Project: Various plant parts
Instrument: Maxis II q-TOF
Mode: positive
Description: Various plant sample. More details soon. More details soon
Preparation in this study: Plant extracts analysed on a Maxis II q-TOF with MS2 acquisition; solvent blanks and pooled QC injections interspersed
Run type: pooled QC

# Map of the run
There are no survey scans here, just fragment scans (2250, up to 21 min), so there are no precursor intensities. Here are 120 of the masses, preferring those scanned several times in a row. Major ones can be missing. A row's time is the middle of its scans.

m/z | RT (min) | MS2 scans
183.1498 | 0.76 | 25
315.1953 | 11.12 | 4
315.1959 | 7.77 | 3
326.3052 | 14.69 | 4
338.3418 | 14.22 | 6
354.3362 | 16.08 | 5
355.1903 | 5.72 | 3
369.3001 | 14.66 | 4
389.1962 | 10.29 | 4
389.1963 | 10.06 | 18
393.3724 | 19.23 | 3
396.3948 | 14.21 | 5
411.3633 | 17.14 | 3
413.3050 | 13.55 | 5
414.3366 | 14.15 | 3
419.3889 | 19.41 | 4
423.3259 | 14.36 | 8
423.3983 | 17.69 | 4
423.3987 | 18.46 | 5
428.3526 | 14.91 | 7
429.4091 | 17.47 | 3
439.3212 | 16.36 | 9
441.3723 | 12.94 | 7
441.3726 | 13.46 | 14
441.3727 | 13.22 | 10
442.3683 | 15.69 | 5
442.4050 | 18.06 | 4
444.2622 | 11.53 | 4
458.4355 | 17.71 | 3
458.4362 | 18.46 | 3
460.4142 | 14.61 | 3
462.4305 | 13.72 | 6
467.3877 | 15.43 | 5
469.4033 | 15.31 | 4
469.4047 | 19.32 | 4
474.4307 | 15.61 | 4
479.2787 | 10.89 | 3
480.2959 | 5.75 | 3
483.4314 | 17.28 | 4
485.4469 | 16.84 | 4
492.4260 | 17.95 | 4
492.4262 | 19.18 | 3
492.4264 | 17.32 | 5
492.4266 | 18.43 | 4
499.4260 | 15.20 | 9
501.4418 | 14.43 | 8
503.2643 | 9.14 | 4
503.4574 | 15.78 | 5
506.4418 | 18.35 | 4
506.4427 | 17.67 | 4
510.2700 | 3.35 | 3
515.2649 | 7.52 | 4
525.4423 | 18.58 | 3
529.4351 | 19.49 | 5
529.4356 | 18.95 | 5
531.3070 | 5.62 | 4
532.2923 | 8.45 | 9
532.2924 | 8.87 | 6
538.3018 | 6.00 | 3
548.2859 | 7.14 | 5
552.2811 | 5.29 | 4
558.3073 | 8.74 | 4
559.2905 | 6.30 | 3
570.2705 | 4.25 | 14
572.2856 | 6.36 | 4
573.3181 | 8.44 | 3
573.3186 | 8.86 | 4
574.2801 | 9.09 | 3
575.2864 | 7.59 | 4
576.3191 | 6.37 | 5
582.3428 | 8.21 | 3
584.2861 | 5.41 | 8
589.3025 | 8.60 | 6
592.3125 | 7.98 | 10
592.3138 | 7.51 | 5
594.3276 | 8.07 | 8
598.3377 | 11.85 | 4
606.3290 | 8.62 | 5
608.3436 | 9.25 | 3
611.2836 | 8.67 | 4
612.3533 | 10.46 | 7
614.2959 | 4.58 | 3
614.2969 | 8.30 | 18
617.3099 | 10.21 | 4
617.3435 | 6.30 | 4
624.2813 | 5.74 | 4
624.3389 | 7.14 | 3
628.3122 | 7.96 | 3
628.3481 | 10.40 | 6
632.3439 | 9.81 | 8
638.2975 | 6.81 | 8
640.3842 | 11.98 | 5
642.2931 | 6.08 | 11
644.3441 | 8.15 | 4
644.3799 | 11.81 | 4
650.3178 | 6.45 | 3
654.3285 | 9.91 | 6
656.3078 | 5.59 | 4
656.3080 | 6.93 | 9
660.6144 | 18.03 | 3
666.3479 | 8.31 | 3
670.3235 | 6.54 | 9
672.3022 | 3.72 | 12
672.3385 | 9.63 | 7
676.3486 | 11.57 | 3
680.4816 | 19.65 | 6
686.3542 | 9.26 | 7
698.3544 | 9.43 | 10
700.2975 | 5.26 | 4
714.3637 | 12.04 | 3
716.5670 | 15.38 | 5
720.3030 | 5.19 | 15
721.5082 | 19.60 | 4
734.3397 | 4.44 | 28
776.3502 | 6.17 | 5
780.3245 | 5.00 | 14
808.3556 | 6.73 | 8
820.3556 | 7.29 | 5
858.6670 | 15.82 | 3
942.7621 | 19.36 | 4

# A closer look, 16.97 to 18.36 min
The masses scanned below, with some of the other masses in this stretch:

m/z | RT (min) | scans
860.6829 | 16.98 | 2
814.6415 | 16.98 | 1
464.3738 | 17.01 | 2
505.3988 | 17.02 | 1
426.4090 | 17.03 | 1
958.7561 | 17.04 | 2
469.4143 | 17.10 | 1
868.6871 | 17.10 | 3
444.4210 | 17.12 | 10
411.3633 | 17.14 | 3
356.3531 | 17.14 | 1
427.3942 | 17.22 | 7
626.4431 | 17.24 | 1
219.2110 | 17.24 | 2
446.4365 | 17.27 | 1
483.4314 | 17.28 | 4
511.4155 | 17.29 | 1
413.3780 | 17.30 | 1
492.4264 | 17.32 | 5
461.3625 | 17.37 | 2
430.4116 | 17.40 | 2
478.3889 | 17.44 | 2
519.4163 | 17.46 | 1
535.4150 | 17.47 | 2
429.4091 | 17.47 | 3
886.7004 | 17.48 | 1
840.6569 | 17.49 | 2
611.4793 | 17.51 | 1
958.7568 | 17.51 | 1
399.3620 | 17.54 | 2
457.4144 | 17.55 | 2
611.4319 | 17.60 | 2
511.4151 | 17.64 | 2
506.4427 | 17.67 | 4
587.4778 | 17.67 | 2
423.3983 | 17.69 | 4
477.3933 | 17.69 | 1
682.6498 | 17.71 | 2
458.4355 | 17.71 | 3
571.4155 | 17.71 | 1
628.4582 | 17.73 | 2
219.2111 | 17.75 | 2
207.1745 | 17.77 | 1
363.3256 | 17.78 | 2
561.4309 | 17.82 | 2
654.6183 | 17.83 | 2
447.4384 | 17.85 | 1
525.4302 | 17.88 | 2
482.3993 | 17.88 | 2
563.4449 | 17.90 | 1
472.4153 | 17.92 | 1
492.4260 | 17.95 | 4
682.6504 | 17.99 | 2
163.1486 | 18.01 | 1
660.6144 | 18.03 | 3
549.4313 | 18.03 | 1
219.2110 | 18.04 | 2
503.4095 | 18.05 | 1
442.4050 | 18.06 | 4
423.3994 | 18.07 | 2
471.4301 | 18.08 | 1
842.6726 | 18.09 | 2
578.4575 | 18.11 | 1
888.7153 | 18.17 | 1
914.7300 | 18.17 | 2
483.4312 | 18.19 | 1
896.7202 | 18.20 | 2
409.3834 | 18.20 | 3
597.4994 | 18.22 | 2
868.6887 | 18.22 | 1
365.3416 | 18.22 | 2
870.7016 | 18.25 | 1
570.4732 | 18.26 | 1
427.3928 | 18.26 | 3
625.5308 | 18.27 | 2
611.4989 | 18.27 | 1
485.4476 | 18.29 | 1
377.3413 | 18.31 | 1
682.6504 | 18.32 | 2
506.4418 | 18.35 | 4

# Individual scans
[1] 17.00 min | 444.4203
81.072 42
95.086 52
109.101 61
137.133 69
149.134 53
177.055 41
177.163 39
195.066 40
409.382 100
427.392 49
C30H54NO+; most likely C30H50O as [M+NH4]+. No structure assigned. Estimated probability 0.93.
Ranked candidates:
  2,3-Oxidosqualene, CC(C)=CCCC(C)=CCCC(C)=CCCC=C(C)CCC=C(C)CCC1OC1(C)C as [M+NH4]+, p=18%
  C=CC(C)(O)CCC=C(C)CCC=C(C)CCC=C(C)CCC=C(C)CCC=C(C)C as [M+NH4]+, p=4%
  12-hydroxysqualene, CC(C)=CCCC(C)=CCCC(C)=CCC(O)C=C(C)CCC=C(C)CCC=C(C)C as [M+NH4]+, p=3%
  CC(C)=CCCC(C)(O)C1CCC2(C)C1CCC1C3(C)CCC(N)C(C)(C)C3CCC12C as [M+H]+, p=3%
  other, p=72%
Fragment ions:
  95.086: C7H11+
  109.101: C8H13+
  137.133: C10H17+
  149.134: C11H17+
  177.163: C13H21+
  409.382: C30H49+ loss of H2O + NH3
  427.392: C30H51O+ loss of NH3

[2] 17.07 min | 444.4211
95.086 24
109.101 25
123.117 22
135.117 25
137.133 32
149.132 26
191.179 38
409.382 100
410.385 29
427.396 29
C30H54NO+; most likely C30H50O as [M+NH4]+. No structure assigned. Estimated probability 0.88. Class: Prenol lipids.
Fragment ions:
  95.086: C7H11+
  109.101: C8H13+
  123.117: C9H15+
  135.117: C10H15+
  137.133: C10H17+
  149.132: C11H17+
  191.179: C14H23+
  409.382: C30H49+ loss of H2O + NH3
  427.396: C30H51O+ loss of NH3

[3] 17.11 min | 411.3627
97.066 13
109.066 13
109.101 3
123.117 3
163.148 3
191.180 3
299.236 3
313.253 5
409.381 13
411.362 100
C29H47O+; most likely C29H46O as [M+H]+. No structure assigned. Estimated probability 0.99. Class: Steroids and steroid derivatives.
Fragment ions:
  97.066: C6H9O+
  109.066: C7H9O+
  109.101: C8H13+
  123.117: C9H15+
  163.148: C12H19+
  191.180: C14H23+
  299.236: C21H31O+
  313.253: C22H33O+ loss of C7H14
  411.362: C29H47O+ (precursor)

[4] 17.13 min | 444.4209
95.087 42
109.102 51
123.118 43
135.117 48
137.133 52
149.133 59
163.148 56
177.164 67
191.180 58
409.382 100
C30H54NO+; most likely C30H50O as [M+NH4]+. No structure assigned. Estimated probability 0.88. Class: Prenol lipids.
Fragment ions:
  95.087: C7H11+
  109.102: C8H13+
  123.118: C9H15+
  135.117: C10H15+
  137.133: C10H17+
  149.133: C11H17+
  163.148: C12H19+
  177.164: C13H21+
  191.180: C14H23+
  409.382: C30H49+ loss of H2O + NH3

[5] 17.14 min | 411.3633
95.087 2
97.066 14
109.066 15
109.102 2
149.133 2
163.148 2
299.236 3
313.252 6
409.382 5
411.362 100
C29H47O+; most likely C29H46O as [M+H]+. No structure assigned. Estimated probability 0.98. Class: Steroids and steroid derivatives.
Fragment ions:
  95.087: C7H11+
  97.066: C6H9O+
  109.066: C7H9O+
  109.102: C8H13+
  149.133: C11H17+
  163.148: C12H19+
  299.236: C21H31O+
  313.252: C22H33O+ loss of C7H14
  411.362: C29H47O+ (precursor)

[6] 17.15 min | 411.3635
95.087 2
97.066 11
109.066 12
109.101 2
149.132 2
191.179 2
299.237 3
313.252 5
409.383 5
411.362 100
C29H47O+; most likely C29H46O as [M+H]+. No structure assigned. Estimated probability 0.99. Class: Steroids and steroid derivatives.
Fragment ions:
  95.087: C7H11+
  97.066: C6H9O+
  109.066: C7H9O+
  109.101: C8H13+
  149.132: C11H17+
  191.179: C14H23+
  299.237: C21H31O+
  313.252: C22H33O+ loss of C7H14
  411.362: C29H47O+ (precursor)

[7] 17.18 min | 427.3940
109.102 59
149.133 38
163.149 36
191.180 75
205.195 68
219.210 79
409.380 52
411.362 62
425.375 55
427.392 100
Composition C30H51O+; not identified further. Estimated probability 1.00. Class: Prenol lipids.
Fragment ions:
  109.102: C8H13+
  149.133: C11H17+
  163.149: C12H19+
  191.180: C14H23+
  205.195: C15H25+
  219.210: C16H27+
  409.380: C30H49+ loss of H2O
  411.362: C29H47O+ loss of CH4
  427.392: C30H51O+ (precursor)

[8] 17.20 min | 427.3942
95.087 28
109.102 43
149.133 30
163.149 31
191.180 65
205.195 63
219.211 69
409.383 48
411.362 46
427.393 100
Composition C30H51O+; not identified further. Estimated probability 1.00. Class: Prenol lipids.
Fragment ions:
  95.087: C7H11+
  109.102: C8H13+
  149.133: C11H17+
  163.149: C12H19+
  191.180: C14H23+
  205.195: C15H25+
  219.211: C16H27+
  409.383: C30H49+ loss of H2O
  411.362: C29H47O+ loss of CH4
  427.393: C30H51O+ (precursor)

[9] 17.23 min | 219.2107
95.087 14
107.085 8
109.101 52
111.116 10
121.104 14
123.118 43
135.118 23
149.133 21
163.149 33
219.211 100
Composition C16H27+; not identified further. Estimated probability 1.00.
Fragment ions:
  95.087: C7H11+
  107.085: C8H11+
  109.101: C8H13+
  111.116: C8H15+
  123.118: C9H15+ loss of C7H12
  135.118: C10H15+ loss of C6H12
  149.133: C11H17+ loss of C5H10
  163.149: C12H19+ loss of C4H8
  219.211: C16H27+ (precursor)

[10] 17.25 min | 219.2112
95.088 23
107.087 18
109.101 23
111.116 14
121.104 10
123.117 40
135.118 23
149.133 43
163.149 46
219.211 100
Composition C16H27+; not identified further. Estimated probability 1.00.
Fragment ions:
  107.087: C8H11+
  109.101: C8H13+
  111.116: C8H15+
  123.117: C9H15+ loss of C7H12
  135.118: C10H15+ loss of C6H12
  149.133: C11H17+ loss of C5H10
  163.149: C12H19+ loss of C4H8
  219.211: C16H27+ (precursor)

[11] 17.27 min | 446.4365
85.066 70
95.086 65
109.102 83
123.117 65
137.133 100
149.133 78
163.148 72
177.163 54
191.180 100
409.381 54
C30H56NO+; most likely C30H52O as [M+NH4]+. No structure assigned. Estimated probability 0.82.
Fragment ions:
  85.066: C5H9O+
  95.086: C7H11+
  109.102: C8H13+
  123.117: C9H15+
  137.133: C10H17+
  149.133: C11H17+
  163.148: C12H19+
  177.163: C13H21+
  191.180: C14H23+

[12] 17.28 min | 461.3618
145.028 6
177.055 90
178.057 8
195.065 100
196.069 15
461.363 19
[M+H]+ of C29H48O4; a weak lead is nonadecyl (E)-3-(4-hydroxy-3-methoxyphenyl)prop-2-enoate, CCCCCCCCCCCCCCCCCCCOC(=O)C=Cc1ccc(O)c(OC)c1 or something close to it. Estimated probability 0.60. Class: Cinnamic acids and derivatives.
Fragment ions:
  145.028: C9H5O2+
  177.055: C10H9O3+
  195.065: C10H11O4+
  461.363: C29H49O4+ (precursor)

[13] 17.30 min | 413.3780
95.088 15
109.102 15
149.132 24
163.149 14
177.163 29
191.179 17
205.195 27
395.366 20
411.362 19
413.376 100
C29H49O+; most likely C29H48O as [M+H]+. No structure assigned. Estimated probability 0.88.
Fragment ions:
  109.102: C8H13+
  149.132: C11H17+
  163.149: C12H19+
  177.163: C13H21+
  191.179: C14H23+
  205.195: C15H25+
  395.366: C29H47+ loss of H2O
  413.376: C29H49O+ (precursor)

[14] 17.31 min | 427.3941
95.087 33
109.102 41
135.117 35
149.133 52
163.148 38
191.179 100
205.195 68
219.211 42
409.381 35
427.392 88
Composition C30H51O+; not identified further. Estimated probability 1.00. Class: Prenol lipids.
Fragment ions:
  95.087: C7H11+
  109.102: C8H13+
  135.117: C10H15+
  149.133: C11H17+
  163.148: C12H19+
  191.179: C14H23+
  205.195: C15H25+
  219.211: C16H27+
  409.381: C30H49+ loss of H2O
  427.392: C30H51O+ (precursor)

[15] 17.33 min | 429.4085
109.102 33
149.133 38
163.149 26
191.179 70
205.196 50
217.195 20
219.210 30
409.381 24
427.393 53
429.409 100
Ion formula probably C30H53O+. This ion alone may not settle the call. Estimated probability 0.55.
Fragment ions:
  109.102: C8H13+
  149.133: C11H17+
  163.149: C12H19+
  191.179: C14H23+
  205.196: C15H25+
  217.195: C16H25+
  219.210: C16H27+
  429.409: C30H53O+ (precursor)

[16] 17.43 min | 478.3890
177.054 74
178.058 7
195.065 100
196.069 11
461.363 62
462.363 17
Appears at about the same time as scan 12, and together they fit one molecule, C29H48O4, as [M+H]+ there and [M+NH4]+ here. That would make the ion C29H52NO4+.
Ranked candidates for C29H48O4 [M+NH4]+:
  nonadecyl (E)-3-(4-hydroxy-3-methoxyphenyl)prop-2-enoate, CCCCCCCCCCCCCCCCCCCOC(=O)C=Cc1ccc(O)c(OC)c1, p=43%
  other, p=57%
Fragment ions:
  177.054: C10H9O3+
  195.065: C10H11O4+
  461.363: C29H49O4+ loss of NH3

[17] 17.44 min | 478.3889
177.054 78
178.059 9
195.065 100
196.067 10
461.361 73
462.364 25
Comes out with scan 12, and together they fit one molecule, C29H48O4, as [M+H]+ there and [M+NH4]+ here. That would make the ion C29H52NO4+.
Ranked candidates for C29H48O4 [M+NH4]+:
  nonadecyl (E)-3-(4-hydroxy-3-methoxyphenyl)prop-2-enoate, CCCCCCCCCCCCCCCCCCCOC(=O)C=Cc1ccc(O)c(OC)c1, p=43%
  other, p=57%
Fragment ions:
  177.054: C10H9O3+
  195.065: C10H11O4+
  461.361: C29H49O4+ loss of NH3

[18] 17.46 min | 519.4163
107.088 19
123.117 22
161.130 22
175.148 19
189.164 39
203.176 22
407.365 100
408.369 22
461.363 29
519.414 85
Ion formula probably C31H60KO3+. This ion alone may not settle the call. Estimated probability 0.68.
Fragment ions:
  123.117: C9H15+
  175.148: C13H19+
  189.164: C14H21+
  407.365: C25H52KO+
  519.414: C31H60KO3+ (precursor)

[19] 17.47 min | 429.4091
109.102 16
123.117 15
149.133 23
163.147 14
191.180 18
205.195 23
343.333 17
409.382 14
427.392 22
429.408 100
Composition C30H53O+; not identified further. Estimated probability 0.99.
Fragment ions:
  109.102: C8H13+
  123.117: C9H15+
  149.133: C11H17+
  163.147: C12H19+
  191.180: C14H23+
  205.195: C15H25+
  343.333: C25H43+ loss of C5H10O
  429.408: C30H53O+ (precursor)

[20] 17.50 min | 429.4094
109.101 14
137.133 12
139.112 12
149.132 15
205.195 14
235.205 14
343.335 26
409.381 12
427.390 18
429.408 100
Ion formula probably C30H53O+. This ion alone may not settle the call. Estimated probability 0.54.
Fragment ions:
  109.101: C8H13+
  137.133: C10H17+
  139.112: C9H15O+
  149.132: C11H17+
  205.195: C15H25+
  235.205: C16H27O+
  343.335: C25H43+ loss of C5H10O
  429.408: C30H53O+ (precursor)

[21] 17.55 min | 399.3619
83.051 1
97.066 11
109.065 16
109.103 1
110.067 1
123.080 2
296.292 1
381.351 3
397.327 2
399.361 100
C28H47O+; most likely C28H46O as [M+H]+. No structure assigned. Estimated probability 0.95. Class: Steroids and steroid derivatives.
Ranked candidates for C28H46O [M+H]+:
  campest-4-en-3-one, CC(C)C(C)CCC(C)C1CCC2C3CCC4=CC(=O)CCC4(C)C3CCC12C, p=43%
  CCC(C)CCCC(C)C1CCC2C3CCC4=CC(=O)CCC4(C)C3CCC12C, p=10%
  CCC(CCCC1CCC2C3CCC4=CC(=O)CCC4(C)C3CCC12C)C(C)C, p=4%
  CC(C)CCCC(C)C1CCC2C3C(C)CC4=CC(=O)CCC4(C)C3CCC12C, p=4%
  CC(C)CCCC(C)C1CCC2C3CC(C)C4=CC(=O)CCC4(C)C3CCC12C, p=4%
  other, p=35%
Fragment ions:
  83.051: C5H7O+
  97.066: C6H9O+
  109.065: C7H9O+
  109.103: C8H13+
  123.080: C8H11O+
  381.351: C28H45+ loss of H2O
  399.361: C28H47O+ (precursor)

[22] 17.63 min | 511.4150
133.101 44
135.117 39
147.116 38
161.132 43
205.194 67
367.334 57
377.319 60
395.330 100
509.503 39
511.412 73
Composition C34H55O3+; not identified further. Estimated probability 0.91.
Fragment ions:
  133.101: C10H13+
  135.117: C10H15+
  147.116: C11H15+
  161.132: C12H17+
  205.194: C15H25+
  367.334: C27H43+
  377.319: C28H41+
  395.330: C28H43O+
  511.412: C34H55O3+ (precursor)

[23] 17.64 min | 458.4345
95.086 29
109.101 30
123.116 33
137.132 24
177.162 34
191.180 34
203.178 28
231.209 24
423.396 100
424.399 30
Composition C31H56NO+; not identified further. Estimated probability 0.98.
Fragment ions:
  95.086: C7H11+
  109.101: C8H13+
  123.116: C9H15+
  137.132: C10H17+
  177.162: C13H21+
  191.180: C14H23+
  203.178: C15H23+
  231.209: C17H27+
  423.396: C31H51+ loss of H2O + NH3

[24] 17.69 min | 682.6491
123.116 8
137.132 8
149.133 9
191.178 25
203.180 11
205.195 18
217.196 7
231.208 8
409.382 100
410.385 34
C46H84NO2+; most likely C46H80O2 as [M+NH4]+. No structure assigned. Estimated probability 0.94.
Fragment ions:
  123.116: C9H15+
  137.132: C10H17+
  149.133: C11H17+
  191.178: C14H23+
  203.180: C15H23+
  205.195: C15H25+
  217.196: C16H25+
  231.208: C17H27+
  409.382: C30H49+

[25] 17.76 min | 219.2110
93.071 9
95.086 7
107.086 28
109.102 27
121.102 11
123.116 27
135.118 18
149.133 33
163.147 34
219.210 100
Composition C16H27+; not identified further. Estimated probability 0.92.
Fragment ions:
  93.071: C7H9+
  95.086: C7H11+
  107.086: C8H11+
  109.102: C8H13+
  121.102: C9H13+ loss of C7H14
  123.116: C9H15+ loss of C7H12
  135.118: C10H15+ loss of C6H12
  149.133: C11H17+ loss of C5H10
  163.147: C12H19+ loss of C4H8
  219.210: C16H27+ (precursor)

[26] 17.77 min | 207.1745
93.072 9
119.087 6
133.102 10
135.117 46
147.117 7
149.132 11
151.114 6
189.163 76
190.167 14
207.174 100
Composition C14H23O+; not identified further. Estimated probability 1.00.
Fragment ions:
  133.102: C10H13+ loss of C4H10O
  135.117: C10H15+ loss of C4H8O
  147.117: C11H15+ loss of C3H8O
  149.132: C11H17+ loss of C3H6O
  189.163: C14H21+ loss of H2O
  207.174: C14H23O+ (precursor)

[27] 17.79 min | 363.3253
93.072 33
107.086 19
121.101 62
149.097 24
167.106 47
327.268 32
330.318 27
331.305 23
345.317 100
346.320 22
Ion formula probably C24H43O2+. Estimated probability 0.72.
Fragment ions:
  107.086: C8H11+
  121.101: C9H13+
  149.097: C10H13O+
  167.106: C10H15O2+
  345.317: C24H41O+ loss of H2O

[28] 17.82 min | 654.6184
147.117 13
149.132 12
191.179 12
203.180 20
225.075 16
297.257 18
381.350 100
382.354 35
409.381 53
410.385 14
C44H80NO2+; most likely C44H76O2 as [M+NH4]+. No structure assigned. Estimated probability 0.97.
Fragment ions:
  147.117: C11H15+
  149.132: C11H17+
  191.179: C14H23+
  203.180: C15H23+
  297.257: C22H33+
  381.350: C28H45+
  409.381: C30H49+

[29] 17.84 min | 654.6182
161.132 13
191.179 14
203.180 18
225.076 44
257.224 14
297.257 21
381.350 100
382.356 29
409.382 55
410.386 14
C44H80NO2+; most likely C44H76O2 as [M+NH4]+. No structure assigned. Estimated probability 0.97.
Fragment ions:
  161.132: C12H17+
  191.179: C14H23+
  203.180: C15H23+
  257.224: C19H29+
  297.257: C22H33+
  381.350: C28H45+
  409.382: C30H49+

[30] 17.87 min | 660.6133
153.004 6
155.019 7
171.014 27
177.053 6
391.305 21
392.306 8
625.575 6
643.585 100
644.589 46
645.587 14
Level 4: C39H82NO6+.
Fragment ions:
  391.305: C21H43O6+
  625.575: C39H77O5+ loss of H2O + NH3
  643.585: C39H79O6+ loss of NH3

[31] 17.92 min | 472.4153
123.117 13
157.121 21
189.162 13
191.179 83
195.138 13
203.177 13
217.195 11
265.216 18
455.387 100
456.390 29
Ion formula probably C31H54NO2+. Estimated probability 0.52.
Fragment ions:
  123.117: C9H15+
  157.121: C9H17O2+
  189.162: C14H21+
  191.179: C14H23+
  195.138: C12H19O2+
  203.177: C15H23+
  217.195: C16H25+
  265.216: C17H29O2+
  455.387: C31H51O2+ loss of NH3

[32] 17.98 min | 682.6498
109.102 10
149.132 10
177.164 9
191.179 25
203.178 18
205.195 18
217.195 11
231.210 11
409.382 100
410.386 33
C46H84NO2+; most likely C46H80O2 as [M+NH4]+. No structure assigned. Estimated probability 0.94.
Fragment ions:
  109.102: C8H13+
  149.132: C11H17+
  177.164: C13H21+
  191.179: C14H23+
  203.178: C15H23+
  205.195: C15H25+
  217.195: C16H25+
  231.210: C17H27+
  409.382: C30H49+

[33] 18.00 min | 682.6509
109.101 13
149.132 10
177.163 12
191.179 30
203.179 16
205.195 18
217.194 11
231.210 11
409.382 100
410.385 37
C46H84NO2+; most likely C46H80O2 as [M+NH4]+. No structure assigned. Estimated probability 0.94.
Fragment ions:
  109.101: C8H13+
  149.132: C11H17+
  177.163: C13H21+
  191.179: C14H23+
  203.179: C15H23+
  205.195: C15H25+
  217.194: C16H25+
  231.210: C17H27+
  409.382: C30H49+

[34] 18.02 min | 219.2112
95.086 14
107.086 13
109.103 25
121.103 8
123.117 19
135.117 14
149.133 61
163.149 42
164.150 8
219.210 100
Composition C16H27+; not identified further. Estimated probability 1.00.
Fragment ions:
  95.086: C7H11+
  107.086: C8H11+
  121.103: C9H13+ loss of C7H14
  123.117: C9H15+ loss of C7H12
  135.117: C10H15+ loss of C6H12
  149.133: C11H17+ loss of C5H10
  163.149: C12H19+ loss of C4H8
  219.210: C16H27+ (precursor)

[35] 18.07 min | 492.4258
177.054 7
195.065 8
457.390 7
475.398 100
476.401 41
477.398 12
Formula only (level 4): ion C27H58NO6+; adduct uncertain.
Fragment ions:
  457.390: C27H53O5+ loss of H2O + NH3
  475.398: C27H55O6+ loss of NH3

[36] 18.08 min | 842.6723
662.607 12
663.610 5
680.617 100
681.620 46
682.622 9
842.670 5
Composition C48H92NO10+; not identified further. Estimated probability 0.96.
Fragment ions:
  662.607: C42H80NO4+
  680.617: C42H82NO5+
  842.670: C48H92NO10+ (precursor)

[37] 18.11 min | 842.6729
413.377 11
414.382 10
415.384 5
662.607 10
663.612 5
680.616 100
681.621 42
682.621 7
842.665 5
Composition C48H92NO10+; not identified further. Estimated probability 0.96.
Fragment ions:
  413.377: C29H49O+
  662.607: C42H80NO4+
  680.616: C42H82NO5+
  842.665: C48H92NO10+ (precursor)

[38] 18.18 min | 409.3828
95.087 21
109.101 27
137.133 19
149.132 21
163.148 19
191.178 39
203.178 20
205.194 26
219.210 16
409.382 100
Composition C30H49+; not identified further. Estimated probability 1.00.
Fragment ions:
  95.087: C7H11+
  109.101: C8H13+
  137.133: C10H17+
  149.132: C11H17+
  163.148: C12H19+
  191.178: C14H23+
  203.178: C15H23+
  205.194: C15H25+
  219.210: C16H27+
  409.382: C30H49+ (precursor)

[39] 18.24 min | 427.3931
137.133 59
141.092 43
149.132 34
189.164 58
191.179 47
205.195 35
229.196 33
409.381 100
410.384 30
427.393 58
Composition C30H51O+; not identified further. Estimated probability 1.00. Class: Prenol lipids.
Fragment ions:
  137.133: C10H17+
  149.132: C11H17+
  189.164: C14H21+
  191.179: C14H23+
  205.195: C15H25+
  229.196: C17H25+
  409.381: C30H49+ loss of H2O
  427.393: C30H51O+ (precursor)

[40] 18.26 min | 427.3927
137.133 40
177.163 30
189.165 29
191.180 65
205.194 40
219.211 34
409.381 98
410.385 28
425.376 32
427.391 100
Composition C30H51O+; not identified further. Estimated probability 1.00. Class: Prenol lipids.
Fragment ions:
  137.133: C10H17+
  177.163: C13H21+
  189.165: C14H21+
  191.180: C14H23+
  205.194: C15H25+
  219.211: C16H27+
  409.381: C30H49+ loss of H2O
  427.391: C30H51O+ (precursor)

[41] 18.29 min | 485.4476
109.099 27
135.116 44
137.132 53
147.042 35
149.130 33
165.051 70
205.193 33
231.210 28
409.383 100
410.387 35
Composition C32H57N2O+; not identified further. This ion alone may not settle the call. Estimated probability 0.91.
Fragment ions:
  135.116: C10H15+
  137.132: C10H17+
  149.130: C11H17+
  205.193: C15H25+
  231.210: C17H27+
  409.383: C30H49+ loss of C2H8N2O

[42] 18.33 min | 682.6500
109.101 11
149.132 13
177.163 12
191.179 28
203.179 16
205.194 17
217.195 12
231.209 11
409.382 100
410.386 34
C46H84NO2+; most likely C46H80O2 as [M+NH4]+. No structure assigned. Estimated probability 0.94.
Fragment ions:
  109.101: C8H13+
  149.132: C11H17+
  177.163: C13H21+
  191.179: C14H23+
  203.179: C15H23+
  205.194: C15H25+
  217.195: C16H25+
  231.209: C17H27+
  409.382: C30H49+

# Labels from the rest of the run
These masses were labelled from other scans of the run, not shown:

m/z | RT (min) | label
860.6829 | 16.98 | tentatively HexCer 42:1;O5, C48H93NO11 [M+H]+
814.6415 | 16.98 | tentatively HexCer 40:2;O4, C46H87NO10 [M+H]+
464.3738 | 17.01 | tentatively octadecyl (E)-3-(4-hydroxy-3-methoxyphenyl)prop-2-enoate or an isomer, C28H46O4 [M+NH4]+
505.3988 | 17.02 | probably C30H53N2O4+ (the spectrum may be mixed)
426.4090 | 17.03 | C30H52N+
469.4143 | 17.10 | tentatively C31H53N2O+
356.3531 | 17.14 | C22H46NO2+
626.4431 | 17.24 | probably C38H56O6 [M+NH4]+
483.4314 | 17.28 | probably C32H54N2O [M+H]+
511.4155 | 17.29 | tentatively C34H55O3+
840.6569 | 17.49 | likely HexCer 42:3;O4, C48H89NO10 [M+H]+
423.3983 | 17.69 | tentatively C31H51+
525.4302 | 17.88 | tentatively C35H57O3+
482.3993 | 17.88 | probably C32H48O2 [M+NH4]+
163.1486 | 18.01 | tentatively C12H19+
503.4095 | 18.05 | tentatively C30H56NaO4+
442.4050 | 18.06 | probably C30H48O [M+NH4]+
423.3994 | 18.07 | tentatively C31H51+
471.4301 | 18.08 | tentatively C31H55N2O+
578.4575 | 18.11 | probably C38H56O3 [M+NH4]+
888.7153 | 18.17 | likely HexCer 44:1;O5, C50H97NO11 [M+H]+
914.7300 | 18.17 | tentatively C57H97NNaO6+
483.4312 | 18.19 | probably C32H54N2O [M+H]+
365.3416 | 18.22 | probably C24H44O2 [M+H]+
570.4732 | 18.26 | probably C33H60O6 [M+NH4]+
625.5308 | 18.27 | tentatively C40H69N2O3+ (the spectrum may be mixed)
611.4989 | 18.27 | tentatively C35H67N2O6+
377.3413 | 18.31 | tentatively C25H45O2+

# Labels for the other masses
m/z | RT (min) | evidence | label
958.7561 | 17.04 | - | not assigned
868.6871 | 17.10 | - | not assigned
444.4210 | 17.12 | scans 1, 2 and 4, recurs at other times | probably C30H50O [M+NH4]+ (perhaps background, or a peak's tail)
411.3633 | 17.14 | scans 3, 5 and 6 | probably C29H46O [M+H]+
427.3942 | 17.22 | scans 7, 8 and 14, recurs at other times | C30H51O+ (perhaps background, or a peak's tail)
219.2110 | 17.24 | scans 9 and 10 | C16H27+
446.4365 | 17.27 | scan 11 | probably C30H52O [M+NH4]+
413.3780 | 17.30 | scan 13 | probably C29H48O [M+H]+
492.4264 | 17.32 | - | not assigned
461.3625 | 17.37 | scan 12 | tentatively nonadecyl (E)-3-(4-hydroxy-3-methoxyphenyl)prop-2-enoate or an isomer, C29H48O4 [M+H]+
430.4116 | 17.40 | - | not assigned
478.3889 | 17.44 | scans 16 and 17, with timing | probably [M+NH4]+ of the molecule that gives 461.3625 (C29H48O4)
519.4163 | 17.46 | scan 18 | tentatively C31H60KO3+
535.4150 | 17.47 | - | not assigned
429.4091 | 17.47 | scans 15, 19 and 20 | tentatively C30H53O+
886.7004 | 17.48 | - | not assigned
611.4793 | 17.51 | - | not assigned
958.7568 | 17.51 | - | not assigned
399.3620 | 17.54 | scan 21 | probably C28H46O [M+H]+
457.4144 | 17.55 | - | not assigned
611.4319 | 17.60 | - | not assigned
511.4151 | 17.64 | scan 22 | C34H55O3+
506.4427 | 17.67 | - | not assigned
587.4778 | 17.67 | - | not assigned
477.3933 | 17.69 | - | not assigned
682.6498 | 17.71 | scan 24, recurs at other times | probably C46H80O2 [M+NH4]+ (perhaps background, or a peak's tail)
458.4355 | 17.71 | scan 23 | C31H56NO+
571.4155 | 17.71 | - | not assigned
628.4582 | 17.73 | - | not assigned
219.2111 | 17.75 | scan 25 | C16H27+
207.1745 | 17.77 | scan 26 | C14H23O+
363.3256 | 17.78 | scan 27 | tentatively C24H43O2+
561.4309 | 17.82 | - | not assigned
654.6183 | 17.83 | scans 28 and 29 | probably C44H76O2 [M+NH4]+
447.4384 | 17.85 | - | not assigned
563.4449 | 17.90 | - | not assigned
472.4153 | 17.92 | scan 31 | tentatively C31H54NO2+
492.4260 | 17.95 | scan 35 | C27H58NO6+
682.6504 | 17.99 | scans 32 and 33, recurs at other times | probably C46H80O2 [M+NH4]+ (perhaps background, or a peak's tail)
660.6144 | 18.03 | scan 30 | C39H82NO6+
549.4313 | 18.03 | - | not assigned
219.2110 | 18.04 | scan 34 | C16H27+
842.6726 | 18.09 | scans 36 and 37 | C48H92NO10+
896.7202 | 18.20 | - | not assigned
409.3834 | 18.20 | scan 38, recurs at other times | C30H49+ (perhaps background, or a peak's tail)
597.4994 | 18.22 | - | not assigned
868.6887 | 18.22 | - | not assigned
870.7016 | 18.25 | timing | probably [M+H-H2O]+ of the molecule that gives 888.7153 (likely HexCer 44:1;O5)
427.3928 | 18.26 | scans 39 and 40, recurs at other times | C30H51O+ (perhaps background, or a peak's tail)
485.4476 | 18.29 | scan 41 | probably C32H57N2O+
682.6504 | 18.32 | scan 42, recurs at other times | probably C46H80O2 [M+NH4]+ (perhaps background, or a peak's tail)
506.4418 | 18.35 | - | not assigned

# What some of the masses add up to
- At 17.37 min, 2 masses probably come from one molecule, tentatively nonadecyl (E)-3-(4-hydroxy-3-methoxyphenyl)prop-2-enoate or an isomer (C29H48O4): 461.3625 [M+H]+ and 478.3889 [M+NH4]+.
- At 18.17 min, 2 masses probably come from one molecule, likely HexCer 44:1;O5 (C50H97NO11): 888.7153 [M+H]+ and 870.7016 [M+H-H2O]+.